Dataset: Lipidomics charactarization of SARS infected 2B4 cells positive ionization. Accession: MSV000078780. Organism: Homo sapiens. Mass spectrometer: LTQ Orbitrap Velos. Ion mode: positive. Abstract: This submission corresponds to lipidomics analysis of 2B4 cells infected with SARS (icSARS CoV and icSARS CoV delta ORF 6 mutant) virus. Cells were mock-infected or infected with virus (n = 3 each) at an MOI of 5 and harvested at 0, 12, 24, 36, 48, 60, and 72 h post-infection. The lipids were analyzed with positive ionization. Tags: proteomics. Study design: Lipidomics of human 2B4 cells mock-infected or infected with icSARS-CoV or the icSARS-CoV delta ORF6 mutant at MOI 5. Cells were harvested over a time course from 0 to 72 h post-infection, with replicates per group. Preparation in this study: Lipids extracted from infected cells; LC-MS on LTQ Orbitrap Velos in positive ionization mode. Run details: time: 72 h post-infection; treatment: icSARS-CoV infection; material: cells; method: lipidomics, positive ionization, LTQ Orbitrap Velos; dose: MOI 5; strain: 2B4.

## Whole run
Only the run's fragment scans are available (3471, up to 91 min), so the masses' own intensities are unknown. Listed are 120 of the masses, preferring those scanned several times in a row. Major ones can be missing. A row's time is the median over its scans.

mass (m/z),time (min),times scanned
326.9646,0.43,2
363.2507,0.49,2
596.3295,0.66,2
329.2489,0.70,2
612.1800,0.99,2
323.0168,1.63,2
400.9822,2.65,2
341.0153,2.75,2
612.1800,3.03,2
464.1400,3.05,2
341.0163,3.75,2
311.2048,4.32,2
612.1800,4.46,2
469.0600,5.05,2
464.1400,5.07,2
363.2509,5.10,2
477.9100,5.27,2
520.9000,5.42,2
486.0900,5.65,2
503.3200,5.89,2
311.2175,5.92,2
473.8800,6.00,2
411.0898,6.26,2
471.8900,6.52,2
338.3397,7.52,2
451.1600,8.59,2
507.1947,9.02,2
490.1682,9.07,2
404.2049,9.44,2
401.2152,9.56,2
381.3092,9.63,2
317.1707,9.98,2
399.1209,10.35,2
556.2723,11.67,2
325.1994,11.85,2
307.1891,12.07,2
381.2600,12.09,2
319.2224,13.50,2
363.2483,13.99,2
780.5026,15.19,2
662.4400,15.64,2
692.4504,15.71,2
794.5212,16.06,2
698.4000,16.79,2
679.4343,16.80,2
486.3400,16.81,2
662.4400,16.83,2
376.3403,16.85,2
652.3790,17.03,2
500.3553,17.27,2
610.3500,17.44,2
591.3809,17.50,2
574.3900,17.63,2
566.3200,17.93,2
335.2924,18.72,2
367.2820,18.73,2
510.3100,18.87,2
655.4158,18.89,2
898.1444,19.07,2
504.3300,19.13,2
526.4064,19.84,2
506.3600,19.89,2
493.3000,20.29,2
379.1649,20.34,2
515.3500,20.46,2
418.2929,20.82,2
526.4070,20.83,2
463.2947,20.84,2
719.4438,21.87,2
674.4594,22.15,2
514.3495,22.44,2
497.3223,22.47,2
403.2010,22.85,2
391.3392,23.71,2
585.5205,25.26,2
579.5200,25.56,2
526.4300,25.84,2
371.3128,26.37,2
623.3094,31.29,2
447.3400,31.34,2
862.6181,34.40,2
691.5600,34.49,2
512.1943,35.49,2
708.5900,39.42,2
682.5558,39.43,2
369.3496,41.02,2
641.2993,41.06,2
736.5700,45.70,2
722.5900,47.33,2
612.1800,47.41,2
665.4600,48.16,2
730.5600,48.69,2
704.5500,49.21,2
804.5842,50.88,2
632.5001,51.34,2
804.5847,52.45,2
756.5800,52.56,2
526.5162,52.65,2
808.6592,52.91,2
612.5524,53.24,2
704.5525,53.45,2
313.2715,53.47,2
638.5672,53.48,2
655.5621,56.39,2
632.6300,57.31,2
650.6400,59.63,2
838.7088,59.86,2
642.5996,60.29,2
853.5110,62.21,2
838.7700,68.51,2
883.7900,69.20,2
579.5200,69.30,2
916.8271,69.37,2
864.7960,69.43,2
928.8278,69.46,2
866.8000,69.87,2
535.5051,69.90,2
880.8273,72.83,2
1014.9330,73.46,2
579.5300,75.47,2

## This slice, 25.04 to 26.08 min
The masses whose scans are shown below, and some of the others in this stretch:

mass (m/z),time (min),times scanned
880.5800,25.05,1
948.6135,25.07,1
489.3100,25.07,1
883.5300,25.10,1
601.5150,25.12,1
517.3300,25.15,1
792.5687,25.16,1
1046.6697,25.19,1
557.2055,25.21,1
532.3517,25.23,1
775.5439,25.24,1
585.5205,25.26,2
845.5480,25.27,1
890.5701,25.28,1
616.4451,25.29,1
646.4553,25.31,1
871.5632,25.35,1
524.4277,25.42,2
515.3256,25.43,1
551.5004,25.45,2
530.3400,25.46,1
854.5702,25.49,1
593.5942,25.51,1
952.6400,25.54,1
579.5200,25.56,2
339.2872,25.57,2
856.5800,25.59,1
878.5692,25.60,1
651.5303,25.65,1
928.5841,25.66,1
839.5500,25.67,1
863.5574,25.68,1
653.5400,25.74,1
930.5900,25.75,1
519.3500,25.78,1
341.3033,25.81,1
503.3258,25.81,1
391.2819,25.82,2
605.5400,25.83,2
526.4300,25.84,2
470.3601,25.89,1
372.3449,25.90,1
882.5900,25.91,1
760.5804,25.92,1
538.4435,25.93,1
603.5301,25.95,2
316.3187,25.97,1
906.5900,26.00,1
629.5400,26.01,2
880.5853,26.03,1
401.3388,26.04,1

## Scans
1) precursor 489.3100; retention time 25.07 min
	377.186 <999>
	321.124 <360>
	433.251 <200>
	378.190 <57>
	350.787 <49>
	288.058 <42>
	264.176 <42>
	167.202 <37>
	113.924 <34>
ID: Likely formula C29H45O4P ([M+H]+, ion C29H46O4P+). Confidence 0.89. Likely class: Organic phosphoric acids and derivatives. A better scan would help confirm this.
Fragment ions: m/z 377.186 C21H30O4P+; m/z 321.124 C17H22O4P+

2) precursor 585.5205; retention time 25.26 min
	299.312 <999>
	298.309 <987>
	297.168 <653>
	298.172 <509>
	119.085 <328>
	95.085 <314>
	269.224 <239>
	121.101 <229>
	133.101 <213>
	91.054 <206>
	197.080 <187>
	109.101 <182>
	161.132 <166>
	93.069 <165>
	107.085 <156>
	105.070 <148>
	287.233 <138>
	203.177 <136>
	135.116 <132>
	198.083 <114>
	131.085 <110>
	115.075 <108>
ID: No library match. Formula: undetermined. Low-mass fragments fit 161.132 C12H17+, 135.116 C10H15+, 133.101 C10H13+, 131.085 C10H11+, 121.101 C9H13+, 119.085 C9H11+, 115.075 C6H11O2+, 109.101 C8H13+, 107.085 C8H11+, 105.070 C8H9+, 95.085 C7H11+, 93.069 C7H9+, 91.054 C7H7+.

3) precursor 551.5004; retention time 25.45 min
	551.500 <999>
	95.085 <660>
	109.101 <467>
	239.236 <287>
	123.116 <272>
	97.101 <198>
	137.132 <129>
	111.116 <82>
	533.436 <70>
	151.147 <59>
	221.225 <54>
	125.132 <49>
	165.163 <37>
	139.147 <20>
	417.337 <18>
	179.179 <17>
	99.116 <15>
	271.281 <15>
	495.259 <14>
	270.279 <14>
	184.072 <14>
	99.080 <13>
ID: Composition C35H67O4+; not identified further. Confidence 1.00. Likely class: Glycerolipids.
Fragment ions: m/z 551.500 C35H67O4+ precursor; m/z 239.236 C16H31O+; m/z 221.225 C16H29+; m/z 165.163 C12H21+; m/z 151.147 C11H19+; m/z 137.132 C10H17+; m/z 125.132 C9H17+; m/z 123.116 C9H15+; m/z 111.116 C8H15+; m/z 109.101 C8H13+; m/z 97.101 C7H13+; m/z 95.085 C7H11+

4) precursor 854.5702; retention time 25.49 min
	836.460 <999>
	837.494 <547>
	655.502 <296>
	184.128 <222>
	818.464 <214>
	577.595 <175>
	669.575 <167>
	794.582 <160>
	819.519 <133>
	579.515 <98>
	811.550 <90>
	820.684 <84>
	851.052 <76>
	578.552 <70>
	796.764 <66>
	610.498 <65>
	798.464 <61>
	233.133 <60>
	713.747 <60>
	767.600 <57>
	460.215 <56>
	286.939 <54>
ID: Ion formula probably C43H85NO13P+. A better scan would help confirm this. Some main peaks are unassigned, so the spectrum may be mixed.

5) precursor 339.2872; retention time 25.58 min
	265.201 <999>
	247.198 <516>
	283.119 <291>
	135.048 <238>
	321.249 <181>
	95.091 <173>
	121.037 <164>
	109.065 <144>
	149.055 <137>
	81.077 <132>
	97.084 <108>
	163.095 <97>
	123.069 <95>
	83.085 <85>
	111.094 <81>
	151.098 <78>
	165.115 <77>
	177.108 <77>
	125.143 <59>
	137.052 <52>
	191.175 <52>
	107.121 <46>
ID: Composition C21H39O3+; not identified further. A better scan would help confirm this. Some main peaks are unassigned, so the spectrum may be mixed.

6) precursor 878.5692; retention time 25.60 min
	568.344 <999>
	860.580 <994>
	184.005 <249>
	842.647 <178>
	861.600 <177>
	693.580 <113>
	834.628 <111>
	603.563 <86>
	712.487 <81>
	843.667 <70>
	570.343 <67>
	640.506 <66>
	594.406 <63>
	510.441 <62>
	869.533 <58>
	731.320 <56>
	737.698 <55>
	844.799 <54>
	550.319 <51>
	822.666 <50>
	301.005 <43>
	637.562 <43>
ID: Ion formula probably C45H85NO13P+.

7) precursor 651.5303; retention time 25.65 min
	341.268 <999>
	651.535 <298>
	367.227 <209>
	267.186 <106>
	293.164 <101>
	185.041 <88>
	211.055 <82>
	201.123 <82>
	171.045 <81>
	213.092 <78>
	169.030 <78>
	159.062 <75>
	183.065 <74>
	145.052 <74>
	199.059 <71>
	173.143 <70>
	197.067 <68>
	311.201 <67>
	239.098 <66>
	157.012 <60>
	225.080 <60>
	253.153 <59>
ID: Likely formula C43H72O5 ([M+H-H2O]+, ion C43H71O4+). Confidence 0.88. Likely class: Glycerolipids. A better scan would help confirm this.
Fragment ions: m/z 651.535 C43H71O4+ precursor; m/z 341.268 C20H37O4+; m/z 183.065 C9H11O4+

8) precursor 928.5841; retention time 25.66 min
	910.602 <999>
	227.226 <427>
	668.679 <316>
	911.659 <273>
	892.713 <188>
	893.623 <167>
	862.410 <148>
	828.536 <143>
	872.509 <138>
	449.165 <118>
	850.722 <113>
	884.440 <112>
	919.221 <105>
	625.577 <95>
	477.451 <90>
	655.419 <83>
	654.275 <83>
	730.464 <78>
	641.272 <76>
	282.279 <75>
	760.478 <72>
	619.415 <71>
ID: Ion formula probably C49H87NO13P+. Some main peaks are unassigned, so the spectrum may be mixed.

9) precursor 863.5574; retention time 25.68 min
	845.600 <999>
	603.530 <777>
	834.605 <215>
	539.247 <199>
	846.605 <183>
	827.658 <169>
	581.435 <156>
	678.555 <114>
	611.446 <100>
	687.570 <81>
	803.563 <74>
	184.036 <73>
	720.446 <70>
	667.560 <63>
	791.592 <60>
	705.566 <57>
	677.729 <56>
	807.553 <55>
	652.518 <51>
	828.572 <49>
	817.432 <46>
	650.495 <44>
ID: Ion formula probably C45H84O13P+. A better scan would help confirm this. Some main peaks are unassigned, so the spectrum may be mixed.

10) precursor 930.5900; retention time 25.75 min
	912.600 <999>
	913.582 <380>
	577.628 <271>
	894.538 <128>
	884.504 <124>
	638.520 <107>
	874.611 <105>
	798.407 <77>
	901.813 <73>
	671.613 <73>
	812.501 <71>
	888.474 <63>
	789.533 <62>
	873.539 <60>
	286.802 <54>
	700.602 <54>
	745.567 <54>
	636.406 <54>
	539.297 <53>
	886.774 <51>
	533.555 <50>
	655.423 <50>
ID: Ion formula probably C49H87NO13P+. The selected precursor is its M+2 isotope peak.

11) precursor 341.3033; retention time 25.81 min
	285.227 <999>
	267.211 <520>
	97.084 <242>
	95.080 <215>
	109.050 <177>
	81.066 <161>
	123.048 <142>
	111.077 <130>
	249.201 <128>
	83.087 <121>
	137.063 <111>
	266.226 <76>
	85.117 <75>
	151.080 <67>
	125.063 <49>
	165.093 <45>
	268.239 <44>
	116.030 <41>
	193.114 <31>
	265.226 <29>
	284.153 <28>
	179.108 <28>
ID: Composition C21H41O3+; not identified further. A better scan would help confirm this. Some main peaks are unassigned, so the spectrum may be mixed.

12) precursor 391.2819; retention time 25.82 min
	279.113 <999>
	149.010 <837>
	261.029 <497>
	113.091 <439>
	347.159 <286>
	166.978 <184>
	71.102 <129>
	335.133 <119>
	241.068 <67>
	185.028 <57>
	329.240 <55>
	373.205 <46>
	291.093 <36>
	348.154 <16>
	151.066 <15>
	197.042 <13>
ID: Ion formula probably C24H39O4+. A better scan would help confirm this. Some main peaks are unassigned, so the spectrum may be mixed.

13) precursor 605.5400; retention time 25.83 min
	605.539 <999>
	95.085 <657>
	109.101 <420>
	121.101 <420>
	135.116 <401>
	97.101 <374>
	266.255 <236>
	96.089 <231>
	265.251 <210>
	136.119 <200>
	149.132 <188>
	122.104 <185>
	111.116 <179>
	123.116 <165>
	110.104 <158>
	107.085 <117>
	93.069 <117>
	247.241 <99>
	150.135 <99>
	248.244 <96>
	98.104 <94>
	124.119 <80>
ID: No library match. Formula: undetermined. Low-mass fragments fit 149.132 C11H17+, 135.116 C10H15+, 123.116 C9H15+, 121.101 C9H13+, 111.116 C8H15+, 109.101 C8H13+, 107.085 C8H11+, 97.101 C7H13+, 95.085 C7H11+, 93.069 C7H9+.

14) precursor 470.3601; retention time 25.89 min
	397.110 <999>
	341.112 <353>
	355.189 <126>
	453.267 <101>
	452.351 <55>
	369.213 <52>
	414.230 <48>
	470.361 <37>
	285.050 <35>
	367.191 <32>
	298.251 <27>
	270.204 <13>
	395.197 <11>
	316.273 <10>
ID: Composition C30H48NO3+; not identified further. A better scan would help confirm this. Some main peaks are unassigned, so the spectrum may be mixed.

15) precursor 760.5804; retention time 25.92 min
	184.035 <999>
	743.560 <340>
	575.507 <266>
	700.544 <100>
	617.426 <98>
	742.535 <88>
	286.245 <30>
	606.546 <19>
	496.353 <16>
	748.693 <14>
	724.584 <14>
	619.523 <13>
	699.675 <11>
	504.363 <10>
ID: Composition C42H83NO8P+; not identified further. Confidence 0.96. Likely class: Glycerophospholipids. A better scan would help confirm this.
Fragment ions: m/z 184.035 C4H11NO5P+

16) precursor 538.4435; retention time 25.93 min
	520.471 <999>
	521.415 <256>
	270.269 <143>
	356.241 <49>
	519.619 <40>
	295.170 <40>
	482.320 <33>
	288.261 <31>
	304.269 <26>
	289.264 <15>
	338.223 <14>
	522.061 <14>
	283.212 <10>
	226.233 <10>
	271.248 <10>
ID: Ion formula probably C32H60NO5+. A better scan would help confirm this.

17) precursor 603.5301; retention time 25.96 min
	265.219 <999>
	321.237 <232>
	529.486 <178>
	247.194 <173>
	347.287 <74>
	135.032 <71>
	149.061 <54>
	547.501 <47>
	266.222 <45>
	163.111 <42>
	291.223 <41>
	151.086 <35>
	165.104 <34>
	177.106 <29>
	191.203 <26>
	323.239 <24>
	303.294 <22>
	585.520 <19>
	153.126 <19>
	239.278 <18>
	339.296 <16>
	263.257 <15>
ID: Ion formula probably C39H71O4+. A better scan would help confirm this.

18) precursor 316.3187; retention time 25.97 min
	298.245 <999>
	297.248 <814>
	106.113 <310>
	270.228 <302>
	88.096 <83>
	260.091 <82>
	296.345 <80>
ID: Ion formula probably C19H42NO2+. A better scan would help confirm this.

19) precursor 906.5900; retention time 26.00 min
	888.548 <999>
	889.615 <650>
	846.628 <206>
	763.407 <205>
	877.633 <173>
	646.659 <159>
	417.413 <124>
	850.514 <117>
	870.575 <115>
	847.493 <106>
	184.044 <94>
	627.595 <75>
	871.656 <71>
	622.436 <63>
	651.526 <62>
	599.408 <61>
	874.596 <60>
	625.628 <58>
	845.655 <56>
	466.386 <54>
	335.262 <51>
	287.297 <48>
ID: Ion formula probably C47H87NO13P+. The selected precursor is its M+2 isotope peak.

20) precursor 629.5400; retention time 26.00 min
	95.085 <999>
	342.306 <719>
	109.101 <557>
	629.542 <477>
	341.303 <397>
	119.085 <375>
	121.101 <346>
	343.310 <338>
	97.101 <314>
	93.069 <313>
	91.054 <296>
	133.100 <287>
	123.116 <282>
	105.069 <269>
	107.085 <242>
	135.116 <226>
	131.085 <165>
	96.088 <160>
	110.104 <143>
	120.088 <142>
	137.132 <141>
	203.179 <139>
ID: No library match. Formula: undetermined. Low-mass fragments fit 137.132 C10H17+, 135.116 C10H15+, 133.100 C10H13+, 131.085 C10H11+, 123.116 C9H15+, 121.101 C9H13+, 119.085 C9H11+, 109.101 C8H13+, 107.085 C8H11+, 105.069 C8H9+, 97.101 C7H13+, 95.085 C7H11+, 93.069 C7H9+, 91.054 C7H7+.

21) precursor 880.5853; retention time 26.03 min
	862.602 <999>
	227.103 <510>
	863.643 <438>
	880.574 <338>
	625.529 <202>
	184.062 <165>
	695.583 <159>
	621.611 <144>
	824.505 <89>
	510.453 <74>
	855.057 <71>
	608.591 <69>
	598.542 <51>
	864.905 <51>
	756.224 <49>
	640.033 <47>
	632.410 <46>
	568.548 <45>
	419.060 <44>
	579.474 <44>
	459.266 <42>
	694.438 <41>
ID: Ion formula probably C45H87NO13P+. A better scan would help confirm this.

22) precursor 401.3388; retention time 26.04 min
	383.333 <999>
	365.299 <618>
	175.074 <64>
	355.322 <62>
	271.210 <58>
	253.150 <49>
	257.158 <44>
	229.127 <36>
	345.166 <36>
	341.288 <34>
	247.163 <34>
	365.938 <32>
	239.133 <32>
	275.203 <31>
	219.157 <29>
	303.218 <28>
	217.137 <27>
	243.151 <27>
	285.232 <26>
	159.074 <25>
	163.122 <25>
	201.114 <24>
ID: Ion formula probably C27H45O2+.

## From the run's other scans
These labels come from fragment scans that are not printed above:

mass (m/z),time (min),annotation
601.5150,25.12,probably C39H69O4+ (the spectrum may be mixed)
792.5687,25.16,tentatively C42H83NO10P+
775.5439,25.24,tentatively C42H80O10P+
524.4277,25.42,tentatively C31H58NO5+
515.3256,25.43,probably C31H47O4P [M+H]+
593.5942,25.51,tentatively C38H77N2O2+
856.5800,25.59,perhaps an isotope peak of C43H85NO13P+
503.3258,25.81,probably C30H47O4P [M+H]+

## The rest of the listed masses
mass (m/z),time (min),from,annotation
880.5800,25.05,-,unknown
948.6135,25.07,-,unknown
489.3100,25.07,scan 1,probably C29H45O4P [M+H]+
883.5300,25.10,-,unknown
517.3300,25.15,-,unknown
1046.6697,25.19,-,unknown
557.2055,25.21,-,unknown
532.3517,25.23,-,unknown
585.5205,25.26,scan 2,unknown
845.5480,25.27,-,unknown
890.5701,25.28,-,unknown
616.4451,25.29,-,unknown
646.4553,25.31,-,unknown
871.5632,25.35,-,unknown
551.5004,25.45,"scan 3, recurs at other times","C35H67O4+ (perhaps background, or a peak's tail)"
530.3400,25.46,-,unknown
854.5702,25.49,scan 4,tentatively C43H85NO13P+ (the spectrum may be mixed)
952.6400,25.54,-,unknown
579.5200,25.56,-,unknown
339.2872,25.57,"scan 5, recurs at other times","probably C21H39O3+ (the spectrum may be mixed) (perhaps background, or a peak's tail)"
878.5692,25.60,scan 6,tentatively C45H85NO13P+
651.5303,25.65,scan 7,probably C43H72O5 [M+H-H2O]+
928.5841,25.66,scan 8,tentatively C49H87NO13P+ (the spectrum may be mixed)
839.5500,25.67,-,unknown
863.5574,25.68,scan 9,tentatively C45H84O13P+ (the spectrum may be mixed)
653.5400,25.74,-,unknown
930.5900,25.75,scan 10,perhaps an isotope peak of C49H87NO13P+
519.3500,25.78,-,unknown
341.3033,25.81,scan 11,probably C21H41O3+ (the spectrum may be mixed)
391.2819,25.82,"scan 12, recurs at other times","tentatively C24H39O4+ (the spectrum may be mixed) (perhaps background, or a peak's tail)"
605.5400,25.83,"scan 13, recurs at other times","unknown (perhaps background, or a peak's tail)"
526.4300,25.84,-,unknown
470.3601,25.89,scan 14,probably C30H48NO3+ (the spectrum may be mixed)
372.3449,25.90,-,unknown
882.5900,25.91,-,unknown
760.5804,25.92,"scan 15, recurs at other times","probably C42H83NO8P+ (perhaps background, or a peak's tail)"
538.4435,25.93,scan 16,tentatively C32H60NO5+
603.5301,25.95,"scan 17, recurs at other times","tentatively C39H71O4+ (perhaps background, or a peak's tail)"
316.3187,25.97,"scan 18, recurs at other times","tentatively C19H42NO2+ (perhaps background, or a peak's tail)"
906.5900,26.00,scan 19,perhaps an isotope peak of C47H87NO13P+
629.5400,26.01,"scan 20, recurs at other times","unknown (perhaps background, or a peak's tail)"
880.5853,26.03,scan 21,tentatively C45H87NO13P+
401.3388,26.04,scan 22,tentatively C27H45O2+